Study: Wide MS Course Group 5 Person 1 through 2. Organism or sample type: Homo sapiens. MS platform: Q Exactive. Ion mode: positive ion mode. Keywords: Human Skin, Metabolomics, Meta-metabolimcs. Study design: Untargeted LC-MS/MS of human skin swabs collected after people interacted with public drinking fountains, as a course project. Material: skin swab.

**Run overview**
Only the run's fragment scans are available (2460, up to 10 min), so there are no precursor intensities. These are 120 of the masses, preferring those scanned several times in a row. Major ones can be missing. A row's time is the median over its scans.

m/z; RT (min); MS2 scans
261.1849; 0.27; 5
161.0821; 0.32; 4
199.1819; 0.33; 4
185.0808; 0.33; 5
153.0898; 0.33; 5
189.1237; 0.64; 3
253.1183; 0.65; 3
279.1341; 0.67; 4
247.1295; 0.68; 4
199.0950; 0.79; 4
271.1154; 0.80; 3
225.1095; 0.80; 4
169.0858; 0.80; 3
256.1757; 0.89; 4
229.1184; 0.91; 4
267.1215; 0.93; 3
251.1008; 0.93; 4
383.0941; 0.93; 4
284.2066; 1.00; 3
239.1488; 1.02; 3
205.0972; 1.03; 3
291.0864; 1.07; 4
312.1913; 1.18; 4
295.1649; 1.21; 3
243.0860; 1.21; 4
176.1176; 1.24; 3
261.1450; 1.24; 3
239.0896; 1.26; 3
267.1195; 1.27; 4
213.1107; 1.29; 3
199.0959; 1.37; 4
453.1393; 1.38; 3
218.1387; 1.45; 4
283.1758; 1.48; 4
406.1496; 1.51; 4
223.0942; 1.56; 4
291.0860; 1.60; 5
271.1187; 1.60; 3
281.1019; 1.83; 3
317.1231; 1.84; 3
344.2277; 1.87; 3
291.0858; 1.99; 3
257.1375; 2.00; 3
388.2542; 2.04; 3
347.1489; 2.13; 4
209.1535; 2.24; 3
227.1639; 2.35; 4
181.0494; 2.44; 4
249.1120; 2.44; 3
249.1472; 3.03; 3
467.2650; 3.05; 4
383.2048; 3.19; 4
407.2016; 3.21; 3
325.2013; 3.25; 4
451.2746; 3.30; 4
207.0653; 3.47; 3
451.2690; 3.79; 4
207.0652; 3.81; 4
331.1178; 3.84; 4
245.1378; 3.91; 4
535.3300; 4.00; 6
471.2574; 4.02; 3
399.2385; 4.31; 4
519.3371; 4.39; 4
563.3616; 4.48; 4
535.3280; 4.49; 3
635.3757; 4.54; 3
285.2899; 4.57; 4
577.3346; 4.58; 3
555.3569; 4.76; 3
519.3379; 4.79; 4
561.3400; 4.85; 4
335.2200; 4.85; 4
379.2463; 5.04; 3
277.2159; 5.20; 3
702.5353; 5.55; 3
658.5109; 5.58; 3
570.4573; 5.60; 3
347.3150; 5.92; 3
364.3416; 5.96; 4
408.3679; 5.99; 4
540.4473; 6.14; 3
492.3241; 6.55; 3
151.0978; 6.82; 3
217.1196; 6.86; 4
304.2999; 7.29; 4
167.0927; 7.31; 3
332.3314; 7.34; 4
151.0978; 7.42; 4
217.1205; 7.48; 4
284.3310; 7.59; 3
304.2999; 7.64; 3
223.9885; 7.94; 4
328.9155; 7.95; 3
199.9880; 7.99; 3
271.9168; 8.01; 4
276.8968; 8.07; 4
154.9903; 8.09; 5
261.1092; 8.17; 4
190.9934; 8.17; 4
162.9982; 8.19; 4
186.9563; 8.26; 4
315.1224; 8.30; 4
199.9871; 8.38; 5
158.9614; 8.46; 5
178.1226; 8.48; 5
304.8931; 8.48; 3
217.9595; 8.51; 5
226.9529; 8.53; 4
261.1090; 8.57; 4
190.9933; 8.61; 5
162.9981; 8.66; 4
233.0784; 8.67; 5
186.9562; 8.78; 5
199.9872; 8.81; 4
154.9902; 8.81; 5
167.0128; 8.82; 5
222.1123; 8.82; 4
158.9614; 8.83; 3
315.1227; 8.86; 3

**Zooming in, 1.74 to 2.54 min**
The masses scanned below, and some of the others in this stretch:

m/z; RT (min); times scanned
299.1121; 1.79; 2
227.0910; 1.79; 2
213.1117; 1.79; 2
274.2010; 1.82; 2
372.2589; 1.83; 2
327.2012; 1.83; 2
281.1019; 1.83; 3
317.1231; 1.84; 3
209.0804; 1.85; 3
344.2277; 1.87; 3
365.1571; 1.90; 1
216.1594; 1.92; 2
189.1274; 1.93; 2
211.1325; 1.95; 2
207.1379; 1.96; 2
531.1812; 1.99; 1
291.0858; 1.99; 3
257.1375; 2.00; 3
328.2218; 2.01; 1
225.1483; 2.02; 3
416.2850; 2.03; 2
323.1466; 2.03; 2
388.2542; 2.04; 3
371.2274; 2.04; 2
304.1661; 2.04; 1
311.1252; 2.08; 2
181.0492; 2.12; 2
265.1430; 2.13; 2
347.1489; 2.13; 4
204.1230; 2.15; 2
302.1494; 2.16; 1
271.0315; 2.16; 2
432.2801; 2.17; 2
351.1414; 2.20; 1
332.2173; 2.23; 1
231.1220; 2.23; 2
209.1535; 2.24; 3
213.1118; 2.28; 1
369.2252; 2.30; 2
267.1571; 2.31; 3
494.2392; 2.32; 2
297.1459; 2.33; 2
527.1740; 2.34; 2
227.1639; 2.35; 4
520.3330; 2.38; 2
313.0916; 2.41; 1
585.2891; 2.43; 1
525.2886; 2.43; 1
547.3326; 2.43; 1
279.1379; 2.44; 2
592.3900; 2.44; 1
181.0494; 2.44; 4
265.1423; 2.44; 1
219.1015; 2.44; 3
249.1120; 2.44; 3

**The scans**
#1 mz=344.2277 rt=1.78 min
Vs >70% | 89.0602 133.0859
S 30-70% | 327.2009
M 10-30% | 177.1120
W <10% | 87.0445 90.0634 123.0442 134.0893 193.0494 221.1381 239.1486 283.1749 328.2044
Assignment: heptaethylene glycol, OCCOCCOCCOCCOCCOCCOCCO; C14H30O8, [M+NH4]+. No standard was run. Class: Organooxygen compounds.
Fragment ions: 327.2009 C14H31O8+ loss of NH3 | 177.1120 C8H17O4+ | 133.0859 C6H13O3+ | 89.0602 C4H9O2+
Candidates for C14H30O8 [M+NH4]+, with the chance of each: 0.96 heptaethylene glycol, OCCOCCOCCOCCOCCOCCOCCO | 0.04 not listed

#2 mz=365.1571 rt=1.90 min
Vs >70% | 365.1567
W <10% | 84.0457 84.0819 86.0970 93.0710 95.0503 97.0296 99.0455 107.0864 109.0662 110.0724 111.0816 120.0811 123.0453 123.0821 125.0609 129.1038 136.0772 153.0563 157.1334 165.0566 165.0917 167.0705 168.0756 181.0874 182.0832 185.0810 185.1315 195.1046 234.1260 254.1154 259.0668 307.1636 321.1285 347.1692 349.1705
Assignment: Appears at about the same time as scan 1, and together they fit one molecule, C14H30O8, as [M+NH4]+ there and [M+K]+ here. Going by this scan only: Tentative composition C15H21N6O5+. This spectrum alone may not be enough to confirm it.
Fragment ions: 365.1567 C15H21N6O5+ precursor | 185.0810 C9H13O4+ loss of C6H8N6O | 182.0832 C12H10N2+• | 167.0705 C9H11O3+ loss of C6H10N6O2 | 165.0917 C10H13O2+ | 165.0566 C12H7N+• | 157.1334 C8H17N2O+ | 120.0811 C8H10N+ | 107.0864 C8H11+ | 86.0970 C5H12N+

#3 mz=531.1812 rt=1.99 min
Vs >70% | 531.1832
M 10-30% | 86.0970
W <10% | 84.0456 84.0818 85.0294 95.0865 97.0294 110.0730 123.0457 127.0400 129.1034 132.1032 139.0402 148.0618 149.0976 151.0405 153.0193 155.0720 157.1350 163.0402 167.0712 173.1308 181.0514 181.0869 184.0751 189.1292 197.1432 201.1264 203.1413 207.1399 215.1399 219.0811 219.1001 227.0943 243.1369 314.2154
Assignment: By mass alone: 167.0712 C9H11O3+, 127.0400 C6H7O3+, 97.0294 C5H5O2+, 95.0865 C7H11+, 86.0970 C5H12N+, 85.0294 C4H5O2+, 84.0818 C5H10N+. No formula scored well. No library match.

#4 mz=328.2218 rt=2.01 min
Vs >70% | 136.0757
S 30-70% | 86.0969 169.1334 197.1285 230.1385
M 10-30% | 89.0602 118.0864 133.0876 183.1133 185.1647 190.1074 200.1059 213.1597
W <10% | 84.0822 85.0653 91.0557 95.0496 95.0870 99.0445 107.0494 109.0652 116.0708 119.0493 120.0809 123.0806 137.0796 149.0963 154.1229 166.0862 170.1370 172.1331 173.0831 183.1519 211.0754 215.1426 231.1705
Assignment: Tentative composition C16H30N3O4+. This scan alone may not settle the call.
Fragment ions: 231.1705 C11H23N2O3+ loss of C5H7NO | 230.1385 C11H20NO4+ loss of C5H10N2 | 215.1426 C15H19O+ | 213.1597 C11H21N2O2+ loss of C5H9NO2 | 200.1059 C13H14NO+ | 197.1285 C10H17N2O2+ loss of C6H13NO2 | 190.1074 C8H16NO4+ loss of C8H14N2 | 185.1647 C10H21N2O+ loss of C6H9NO3 | 183.1133 C9H15N2O2+ loss of C7H15NO2 | 172.1331 C9H18NO2+ loss of C7H12N2O2 | 169.1334 C9H17N2O+ loss of C7H13NO3 | 166.0862 C9H12NO2+ loss of C7H18N2O2 | 154.1229 C9H16NO+ loss of C7H14N2O3 | 149.0963 C10H13O+ loss of C6H17N3O3 | 136.0757 C8H10NO+ loss of C8H20N2O3 | 120.0809 C8H10N+ | 119.0493 C8H7O+ | 118.0864 C5H12NO2+ | 116.0708 C5H10NO2+ | 109.0652 C7H9O+ | 107.0494 C7H7O+ | 99.0445 C5H7O2+ | 95.0496 C6H7O+ | 86.0969 C5H12N+ | 85.0653 C5H9O+
Candidates for C16H29N3O4 [M+H]+, with the chance of each: 0.31 Diprotin B, CC(C)CC(NC(=O)C1CCCN1C(=O)C(N)C(C)C)C(=O)O | 0.19 CCC(C)C(NC(=O)C1CCCN1C(=O)C(N)C(C)C)C(=O)O | 0.50 not listed

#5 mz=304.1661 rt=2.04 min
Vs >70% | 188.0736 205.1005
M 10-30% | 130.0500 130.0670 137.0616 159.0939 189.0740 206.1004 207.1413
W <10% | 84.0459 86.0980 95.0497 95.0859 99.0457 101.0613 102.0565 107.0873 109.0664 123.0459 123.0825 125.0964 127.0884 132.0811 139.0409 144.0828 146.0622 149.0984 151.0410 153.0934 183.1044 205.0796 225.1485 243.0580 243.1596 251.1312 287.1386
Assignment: By mass alone: 130.0500 C5H8NO3+, 95.0859 C7H11+, 95.0497 C6H7O+. No formula scored well. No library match.

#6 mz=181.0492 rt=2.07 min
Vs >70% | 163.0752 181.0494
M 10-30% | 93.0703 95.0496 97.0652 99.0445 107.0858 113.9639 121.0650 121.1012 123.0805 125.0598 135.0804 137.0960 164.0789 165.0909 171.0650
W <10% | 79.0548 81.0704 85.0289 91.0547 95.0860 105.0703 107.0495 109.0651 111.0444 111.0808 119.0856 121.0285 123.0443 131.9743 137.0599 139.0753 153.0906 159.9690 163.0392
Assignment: Ion formula C9H9O4+; adduct and structure open.

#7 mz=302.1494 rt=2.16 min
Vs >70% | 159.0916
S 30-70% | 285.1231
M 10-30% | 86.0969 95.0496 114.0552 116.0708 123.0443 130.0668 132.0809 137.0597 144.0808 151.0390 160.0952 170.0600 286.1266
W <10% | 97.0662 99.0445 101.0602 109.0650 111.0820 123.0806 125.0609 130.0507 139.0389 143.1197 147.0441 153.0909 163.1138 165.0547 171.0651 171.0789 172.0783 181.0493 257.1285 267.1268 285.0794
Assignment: Tentatively trp-pro, NC(Cc1c[nH]c2ccccc12)C(=O)N1CCCC1C(=O)O or a related isomer (C16H19N3O3, [M+H]+). Class: Carboxylic acids and derivatives.
Fragment ions: 285.1231 C16H17N2O3+ loss of NH3 | 257.1285 C15H17N2O2+ loss of CH3NO | 170.0600 C11H8NO+ loss of C5H12N2O2 | 159.0916 C10H11N2+ loss of C6H9NO3 | 153.0909 C9H13O2+ loss of C7H7N3O | 151.0390 C8H7O3+ loss of C8H13N3 | 147.0441 C9H7O2+ loss of C7H13N3O | 144.0808 C10H10N+ loss of C6H10N2O3 | 139.0389 C7H7O3+ loss of C9H13N3 | 137.0597 C8H9O2+ loss of C8H11N3O | 132.0809 C9H10N+ loss of C7H10N2O3 | 123.0443 C7H7O2+ loss of C9H13N3O | 116.0708 C5H10NO2+ loss of C11H10N2O | 114.0552 C5H8NO2+ loss of C11H12N2O | 109.0650 C7H9O+ loss of C9H11N3O2 | 99.0445 C5H7O2+ | 95.0496 C6H7O+ | 86.0969 C5H12N+

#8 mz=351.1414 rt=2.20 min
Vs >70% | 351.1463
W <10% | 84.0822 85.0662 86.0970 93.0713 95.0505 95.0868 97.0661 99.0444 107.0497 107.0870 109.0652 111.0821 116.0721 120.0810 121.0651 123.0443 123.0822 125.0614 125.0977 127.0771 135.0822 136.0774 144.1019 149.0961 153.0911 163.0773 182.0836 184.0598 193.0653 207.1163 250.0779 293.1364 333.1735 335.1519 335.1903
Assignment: By mass alone: 123.0443 C7H7O2+, 121.0651 C8H9O+, 120.0810 C8H10N+, 109.0652 C7H9O+, 107.0497 C7H7O+, 99.0444 C5H7O2+, 86.0970 C5H12N+. Often a marker: 120.0810 (phenylalanine immonium), 86.0970 (leucine or isoleucine immonium); isomers are possible. No formula scored well. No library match.

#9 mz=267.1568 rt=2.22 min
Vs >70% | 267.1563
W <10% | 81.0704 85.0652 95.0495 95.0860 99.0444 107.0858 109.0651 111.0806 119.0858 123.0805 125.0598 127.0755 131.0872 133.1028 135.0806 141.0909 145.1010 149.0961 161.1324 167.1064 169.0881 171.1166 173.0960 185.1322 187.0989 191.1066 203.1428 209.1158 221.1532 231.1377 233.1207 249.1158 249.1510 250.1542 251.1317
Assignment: Tentative composition C13H24NaO4+. This spectrum alone may not be enough to confirm it.
Fragment ions: 267.1563 C13H24NaO4+ precursor | 209.1158 C10H18NaO3+ loss of C3H6O | 171.1166 C13H15+ | 167.1064 C10H15O2+ | 161.1324 C12H17+ | 149.0961 C10H13O+ | 145.1010 C11H13+ | 141.0909 C8H13O2+ loss of C5H11NaO2 | 135.0806 C9H11O+ | 127.0755 C7H11O2+ loss of C6H13NaO2 | 125.0598 C7H9O2+ | 119.0858 C9H11+ | 111.0806 C7H11O+ loss of C6H13NaO3 | 109.0651 C7H9O+ | 107.0858 C8H11+ | 99.0444 C5H7O2+ loss of C8H17NaO2 | 95.0860 C7H11+ loss of C6H13NaO4 | 95.0495 C6H7O+ | 85.0652 C5H9O+ loss of C8H15NaO3 | 81.0704 C6H9+ loss of C7H15NaO4
Candidates for C13H24O4 [M+Na]+, with the chance of each: 0.19 Brassylic acid, O=C(O)CCCCCCCCCCCC(=O)O | 0.03 CC(C)C(O)C1(C)CCC(C(=O)O)C(C)(C)O1 | 0.78 not listed

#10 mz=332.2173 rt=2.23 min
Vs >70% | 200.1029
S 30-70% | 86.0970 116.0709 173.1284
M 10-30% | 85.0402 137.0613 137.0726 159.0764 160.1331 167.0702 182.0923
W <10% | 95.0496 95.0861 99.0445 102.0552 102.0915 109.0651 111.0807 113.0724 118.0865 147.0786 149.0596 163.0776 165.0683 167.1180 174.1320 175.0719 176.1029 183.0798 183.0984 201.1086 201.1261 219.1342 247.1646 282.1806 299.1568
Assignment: Tentative composition C15H30N3O5+. This scan alone may not settle the call.
Fragment ions: 282.1806 C14H24N3O3+ | 200.1029 C8H14N3O3+ loss of C7H16O2 | 182.0923 C8H12N3O2+ | 176.1029 C6H14N3O3+ loss of C9H16O2 | 173.1284 C8H17N2O2+ loss of C7H13NO3 | 167.0702 C9H11O3+ | 160.1331 C8H18NO2+ loss of C7H12N2O3 | 159.0764 C6H11N2O3+ loss of C9H19NO2 | 116.0709 C5H10NO2+ | 99.0445 C5H7O2+ | 86.0970 C5H12N+ | 85.0402 C3H5N2O+

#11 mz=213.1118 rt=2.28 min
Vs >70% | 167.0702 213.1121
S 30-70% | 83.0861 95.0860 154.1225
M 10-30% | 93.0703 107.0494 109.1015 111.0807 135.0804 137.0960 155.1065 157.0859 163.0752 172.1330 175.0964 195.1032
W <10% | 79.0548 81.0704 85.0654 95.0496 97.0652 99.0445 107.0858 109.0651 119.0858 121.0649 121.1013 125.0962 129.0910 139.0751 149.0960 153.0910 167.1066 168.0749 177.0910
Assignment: Likely formula C11H16O4 ([M+H]+, ion C11H17O4+).
Fragment ions: 213.1121 C11H17O4+ precursor | 177.0910 C11H13O2+ loss of 2 H2O | 175.0964 C8H15O4+ loss of C3H2 | 167.1066 C10H15O2+ loss of CH2O2 | 167.0702 C9H11O3+ loss of C2H6O | 163.0752 C10H11O2+ | 157.0859 C8H13O3+ loss of C3H4O | 155.1065 C9H15O2+ loss of C2H2O2 | 153.0910 C9H13O2+ loss of C2H4O2 | 149.0960 C10H13O+ loss of CH2O2 + H2O | 139.0751 C8H11O2+ loss of C3H6O2 | 137.0960 C9H13O+ loss of C2H4O3 | 135.0804 C9H11O+ loss of C2H6O3 | 129.0910 C7H13O2+ loss of C4H4O2 | 125.0962 C8H13O+ loss of C3H4O3 | 121.1013 C9H13+ loss of C2H4O4 | 121.0649 C8H9O+ loss of C3H8O3 | 119.0858 C9H11+ loss of C2H6O4 | 111.0807 C7H11O+ loss of C4H6O3 | 109.1015 C8H13+ loss of C3H4O4 | 109.0651 C7H9O+ loss of C4H8O3 | 107.0858 C8H11+ loss of C3H6O4 | 107.0494 C7H7O+ loss of C4H10O3 | 99.0445 C5H7O2+ loss of C6H10O2 | 97.0652 C6H9O+ loss of C5H8O3 | 95.0860 C7H11+ loss of C4H6O4 | 95.0496 C6H7O+ loss of C5H10O3 | 93.0703 C7H9+ loss of C4H8O4 | 85.0654 C5H9O+ loss of C6H8O3 | 83.0861 C6H11+ loss of C5H6O4 | 81.0704 C6H9+ loss of C5H8O4 | 79.0548 C6H7+ loss of C5H10O4
Candidates for C11H16O4 [M+H]+, with the chance of each: 0.14 4-(3-hydroxypropyl)-2,6-dimethoxyphenol, COc1cc(CCCO)cc(OC)c1O | 0.86 not listed

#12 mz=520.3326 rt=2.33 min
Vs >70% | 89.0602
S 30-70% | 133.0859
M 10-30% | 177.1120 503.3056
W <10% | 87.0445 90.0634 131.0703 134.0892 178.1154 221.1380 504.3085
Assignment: Neutral formula C22H46O12 ([M+NH4]+); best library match undecaethylene glycol, SMILES OCCOCCOCCOCCOCCOCCOCCOCCOCCOCCOCCO. A positional isomer or stereoisomer could give the same spectrum. Compound class: Organooxygen compounds.
Fragment ions: 503.3056 C22H47O12+ loss of NH3 | 221.1380 C10H21O5+ | 177.1120 C8H17O4+ | 133.0859 C6H13O3+ | 131.0703 C6H11O3+ | 89.0602 C4H9O2+ | 87.0445 C4H7O2+

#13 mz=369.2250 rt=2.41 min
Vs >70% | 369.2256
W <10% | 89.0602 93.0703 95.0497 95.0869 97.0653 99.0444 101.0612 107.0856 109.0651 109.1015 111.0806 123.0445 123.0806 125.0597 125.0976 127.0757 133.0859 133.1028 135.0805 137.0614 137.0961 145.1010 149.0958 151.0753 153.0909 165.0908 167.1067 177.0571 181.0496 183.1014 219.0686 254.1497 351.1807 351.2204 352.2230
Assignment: Tentative composition C20H33O6+. This scan alone may not settle the call.
Fragment ions: 369.2256 C20H33O6+ precursor | 183.1014 C10H15O3+ loss of C10H18O3 | 181.0496 C9H9O4+ loss of C11H24O2 | 167.1067 C10H15O2+ | 165.0908 C10H13O2+ | 153.0909 C9H13O2+ | 151.0753 C9H11O2+ | 149.0958 C10H13O+ | 145.1010 C11H13+ | 137.0961 C9H13O+ | 135.0805 C9H11O+ | 133.0859 C6H13O3+ | 127.0757 C7H11O2+ | 125.0597 C7H9O2+ | 123.0445 C7H7O2+ | 111.0806 C7H11O+ | 109.1015 C8H13+ | 109.0651 C7H9O+ | 107.0856 C8H11+ | 99.0444 C5H7O2+ | 97.0653 C6H9O+ | 95.0497 C6H7O+ | 93.0703 C7H9+ | 89.0602 C4H9O2+
Candidates for C20H32O6 [M+H]+, with the chance of each: 0.09 Platenolide A, CCC1CC(C)C(=O)C=CC=CCC(C)OC(=O)CC(O)C(OC)C1O | 0.06 Picronolide, CCC1OC(=O)C(C)C(=O)C(C)C(O)C(C)CC(C)C(=O)C=CC1(C)O | 0.85 not listed

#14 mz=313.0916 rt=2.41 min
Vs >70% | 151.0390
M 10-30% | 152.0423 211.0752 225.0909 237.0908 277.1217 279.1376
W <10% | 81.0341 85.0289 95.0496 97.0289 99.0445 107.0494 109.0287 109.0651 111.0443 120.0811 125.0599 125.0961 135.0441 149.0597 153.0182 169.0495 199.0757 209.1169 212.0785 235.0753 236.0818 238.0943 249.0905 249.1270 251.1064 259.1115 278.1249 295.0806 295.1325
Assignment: Tentative composition C14H17O8+.
Fragment ions: 295.0806 C14H15O7+ loss of H2O | 169.0495 C8H9O4+ loss of C6H8O4 | 151.0390 C8H7O3+ loss of C6H10O5 | 125.0599 C7H9O2+ loss of C7H8O6 | 109.0287 C6H5O2+ | 85.0289 C4H5O2+ | 81.0341 C5H5O+

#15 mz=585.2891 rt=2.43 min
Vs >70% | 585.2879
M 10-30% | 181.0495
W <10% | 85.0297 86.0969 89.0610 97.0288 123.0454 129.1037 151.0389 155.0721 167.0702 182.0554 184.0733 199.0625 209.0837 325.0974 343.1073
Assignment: [M+K]+ of C24H50O13; best candidate, uncertain: dodecaethylene glycol, OCCOCCOCCOCCOCCOCCOCCOCCOCCOCCOCCOCCO. Another ion of the same compound would help confirm this.
Fragment ions: 585.2879 C24H50KO13+ precursor | 181.0495 C9H9O4+ | 167.0702 C9H11O3+ | 151.0389 C8H7O3+ | 97.0288 C5H5O2+

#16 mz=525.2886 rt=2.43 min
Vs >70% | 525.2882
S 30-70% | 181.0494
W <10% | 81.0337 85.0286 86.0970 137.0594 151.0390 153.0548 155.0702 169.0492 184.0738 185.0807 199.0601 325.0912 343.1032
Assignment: Appears at about the same time as scan 12, and together they fit one molecule, C22H46O12, as [M+NH4]+ there and [M+Na]+ here. [M+Na]+ of C22H46O12, probably undecaethylene glycol, OCCOCCOCCOCCOCCOCCOCCOCCOCCOCCOCCO. Class: Organooxygen compounds. Another ion of the same compound would help confirm this.
Fragment ions: 525.2882 C22H46NaO12+ precursor | 199.0601 C9H11O5+ | 185.0807 C9H13O4+ | 181.0494 C9H9O4+ | 153.0548 C8H9O3+ | 151.0390 C8H7O3+

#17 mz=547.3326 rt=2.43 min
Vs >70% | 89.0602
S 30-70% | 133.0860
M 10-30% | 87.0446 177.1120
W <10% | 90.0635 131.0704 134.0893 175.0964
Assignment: Comes out with scan 15, and together they fit one molecule, C24H50O13, as [M+K]+ there and [M+H]+ here. [M+H]+ of C24H50O13, probably dodecaethylene glycol, OCCOCCOCCOCCOCCOCCOCCOCCOCCOCCOCCOCCO. Class: Organooxygen compounds.
Fragment ions: 177.1120 C8H17O4+ | 133.0860 C6H13O3+ | 89.0602 C4H9O2+ | 87.0446 C4H7O2+
Candidates for C24H50O13 [M+H]+, with the chance of each: 0.84 dodecaethylene glycol, OCCOCCOCCOCCOCCOCCOCCOCCOCCOCCOCCOCCO | 0.16 not listed

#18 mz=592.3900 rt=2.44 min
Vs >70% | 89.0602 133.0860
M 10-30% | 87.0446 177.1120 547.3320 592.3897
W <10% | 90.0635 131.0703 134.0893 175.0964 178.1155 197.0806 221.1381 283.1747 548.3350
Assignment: Likely formula C26H54O13 ([M+NH4]+, ion C26H58NO13+). Class: Organooxygen compounds.
Fragment ions: 592.3897 C26H58NO13+ precursor | 547.3320 C24H51O13+ loss of C2H7N | 221.1381 C10H21O5+ | 177.1120 C8H17O4+ | 133.0860 C6H13O3+ | 131.0703 C6H11O3+ | 89.0602 C4H9O2+ | 87.0446 C4H7O2+
Candidates for C26H54O13 [M+NH4]+, with the chance of each: 0.43 CCOCCOCCOCCOCCOCCOCCOCCOCCOCCOCCOCCOCCO | 0.05 OCCOCCOCCOCCOCCOCCCCOCCOCCOCCOCCOCCOCCO | 0.52 not listed

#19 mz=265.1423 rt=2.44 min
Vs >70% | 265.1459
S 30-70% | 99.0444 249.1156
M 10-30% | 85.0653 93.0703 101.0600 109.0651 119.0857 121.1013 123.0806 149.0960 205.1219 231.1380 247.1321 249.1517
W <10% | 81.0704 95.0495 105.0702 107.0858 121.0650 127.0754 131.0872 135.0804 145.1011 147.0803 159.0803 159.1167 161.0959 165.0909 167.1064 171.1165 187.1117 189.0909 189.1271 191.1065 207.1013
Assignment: Losses from the precursor: H2O to 247.1321, C2H4O2 to 205.1219, C6H10O4 to 119.0857. By mass alone: 171.1165 C13H15+, 159.1167 C12H15+, 145.1011 C11H13+, 121.1013 C9H13+, 119.0857 C9H11+, 109.0651 C7H9O+, 107.0858 C8H11+, 105.0702 C8H9+, 101.0600 C5H9O2+, 99.0444 C5H7O2+, 95.0495 C6H7O+, 93.0703 C7H9+, 85.0653 C5H9O+, 81.0704 C6H9+. No formula scored well. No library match.

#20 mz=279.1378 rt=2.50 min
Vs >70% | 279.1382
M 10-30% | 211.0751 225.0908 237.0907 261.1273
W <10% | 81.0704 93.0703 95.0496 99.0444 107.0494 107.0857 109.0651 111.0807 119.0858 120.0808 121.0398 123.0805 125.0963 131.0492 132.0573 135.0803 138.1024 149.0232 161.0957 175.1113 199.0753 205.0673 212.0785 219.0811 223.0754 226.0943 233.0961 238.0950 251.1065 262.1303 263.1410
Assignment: Likely formula C19H18O2 ([M+H]+, ion C19H19O2+).
Fragment ions: 279.1382 C19H19O2+ precursor | 261.1273 C19H17O+ loss of H2O | 251.1065 C17H15O2+ loss of C2H4 | 237.0907 C16H13O2+ loss of C3H6 | 233.0961 C17H13O+ loss of C2H6O | 225.0908 C15H13O2+ loss of C4H6 | 223.0754 C15H11O2+ loss of C4H8 | 219.0811 C16H11O+ loss of C3H8O | 211.0751 C14H11O2+ loss of C5H8 | 199.0753 C13H11O2+ loss of C6H8 | 175.1113 C12H15O+ loss of C7H4O | 161.0957 C11H13O+ loss of C8H6O | 135.0803 C9H11O+ loss of C10H8O | 131.0492 C9H7O+ loss of C10H12O | 125.0963 C8H13O+ loss of C11H6O | 119.0858 C9H11+ loss of C10H8O2 | 111.0807 C7H11O+ loss of C12H8O | 109.0651 C7H9O+ loss of C12H10O | 107.0857 C8H11+ loss of C11H8O2 | 107.0494 C7H7O+ loss of C12H12O | 99.0444 C5H7O2+ loss of C14H12 | 95.0496 C6H7O+ loss of C13H12O | 93.0703 C7H9+ loss of C12H10O2 | 81.0704 C6H9+ loss of C13H10O2
Candidates for C19H18O2 [M+H]+, with the chance of each: 0.25 Oc1ccc2cc1-c1cc(ccc1O)CCC=CC=CC2 | 0.75 not listed

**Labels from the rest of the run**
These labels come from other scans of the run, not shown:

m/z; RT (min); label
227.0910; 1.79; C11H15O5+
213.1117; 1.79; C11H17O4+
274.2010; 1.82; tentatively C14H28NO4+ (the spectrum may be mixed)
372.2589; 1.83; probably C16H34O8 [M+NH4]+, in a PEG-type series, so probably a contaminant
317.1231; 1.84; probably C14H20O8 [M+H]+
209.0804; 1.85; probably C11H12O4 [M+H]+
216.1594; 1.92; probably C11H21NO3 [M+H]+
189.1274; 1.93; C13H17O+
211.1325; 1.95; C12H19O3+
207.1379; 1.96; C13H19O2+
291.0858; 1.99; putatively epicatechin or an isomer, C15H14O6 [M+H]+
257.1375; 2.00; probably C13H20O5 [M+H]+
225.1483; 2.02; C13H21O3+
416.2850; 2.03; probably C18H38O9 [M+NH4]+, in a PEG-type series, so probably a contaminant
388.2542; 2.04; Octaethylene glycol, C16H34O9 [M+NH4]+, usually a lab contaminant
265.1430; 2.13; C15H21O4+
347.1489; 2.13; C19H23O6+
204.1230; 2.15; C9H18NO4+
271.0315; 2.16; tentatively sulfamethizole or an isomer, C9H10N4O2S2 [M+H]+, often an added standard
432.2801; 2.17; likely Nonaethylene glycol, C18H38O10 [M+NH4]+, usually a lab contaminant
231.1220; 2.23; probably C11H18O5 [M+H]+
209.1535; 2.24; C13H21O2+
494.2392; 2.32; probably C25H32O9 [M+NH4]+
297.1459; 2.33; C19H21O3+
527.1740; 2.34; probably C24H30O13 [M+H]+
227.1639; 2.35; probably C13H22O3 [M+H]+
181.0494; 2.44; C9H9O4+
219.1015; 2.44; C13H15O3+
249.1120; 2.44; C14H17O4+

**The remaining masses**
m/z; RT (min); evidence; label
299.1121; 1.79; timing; probably [M+H-H2O]+ of the molecule that gives 317.1231 (C14H20O8)
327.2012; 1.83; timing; probably [M+H]+ of the molecule that gives 344.2277 (heptaethylene glycol), usually a lab contaminant
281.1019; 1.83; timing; probably [M+H-2H2O]+ of the molecule that gives 317.1231 (C14H20O8)
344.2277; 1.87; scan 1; heptaethylene glycol, C14H30O8 [M+NH4]+, usually a lab contaminant
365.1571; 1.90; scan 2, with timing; tentatively C15H21N6O5+, though it may just be [M+K]+ of the molecule that gives 344.2277 (heptaethylene glycol), usually a lab contaminant
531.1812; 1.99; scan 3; unlabelled
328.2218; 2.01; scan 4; tentatively C16H30N3O4+
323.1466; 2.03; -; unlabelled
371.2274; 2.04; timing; probably [M+H]+ of the molecule that gives 388.2542 (Octaethylene glycol), usually a lab contaminant
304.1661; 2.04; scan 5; unlabelled
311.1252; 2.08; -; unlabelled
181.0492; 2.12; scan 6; probably C9H9O4+
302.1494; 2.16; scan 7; tentatively trp-pro or an isomer, C16H19N3O3 [M+H]+
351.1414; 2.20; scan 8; unlabelled
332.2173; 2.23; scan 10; tentatively C15H30N3O5+
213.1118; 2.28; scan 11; probably C11H16O4 [M+H]+
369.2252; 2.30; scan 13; tentatively C20H33O6+
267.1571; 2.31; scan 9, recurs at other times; tentatively C13H24NaO4+ (perhaps background, or a peak's tail)
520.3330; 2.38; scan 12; putatively undecaethylene glycol, C22H46O12 [M+NH4]+, usually a lab contaminant
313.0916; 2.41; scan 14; tentatively C14H17O8+
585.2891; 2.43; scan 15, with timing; probably [M+K]+ of the molecule that gives 547.3326 (likely dodecaethylene glycol), usually a lab contaminant
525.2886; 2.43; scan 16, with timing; probably [M+Na]+ of the molecule that gives 520.3330 (putatively undecaethylene glycol), usually a lab contaminant
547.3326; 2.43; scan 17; likely dodecaethylene glycol, C24H50O13 [M+H]+, usually a lab contaminant
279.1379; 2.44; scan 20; probably C19H18O2 [M+H]+
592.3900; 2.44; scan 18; probably C26H54O13 [M+NH4]+, in a PEG-type series, so probably a contaminant
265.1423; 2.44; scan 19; unlabelled

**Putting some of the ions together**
- At 1.84 min, 3 masses probably come from one molecule, C14H20O8: 317.1231 [M+H]+, 299.1121 [M+H-H2O]+ and 281.1019 [M+H-2H2O]+.
- At 1.87 min, 2 masses probably come from one molecule, heptaethylene glycol (C14H30O8), usually a lab contaminant: 344.2277 [M+NH4]+ and 327.2012 [M+H]+.
- At 2.04 min, 2 masses probably come from one molecule, Octaethylene glycol (C16H34O9), usually a lab contaminant: 388.2542 [M+NH4]+ and 371.2274 [M+H]+.
- At 2.38 min, 2 masses probably come from one molecule, putatively undecaethylene glycol (C22H46O12), usually a lab contaminant: 520.3330 [M+NH4]+ and 525.2886 [M+Na]+.
- At 2.43 min, 2 masses probably come from one molecule, likely dodecaethylene glycol (C24H50O13), usually a lab contaminant: 547.3326 [M+H]+ and 585.2891 [M+K]+.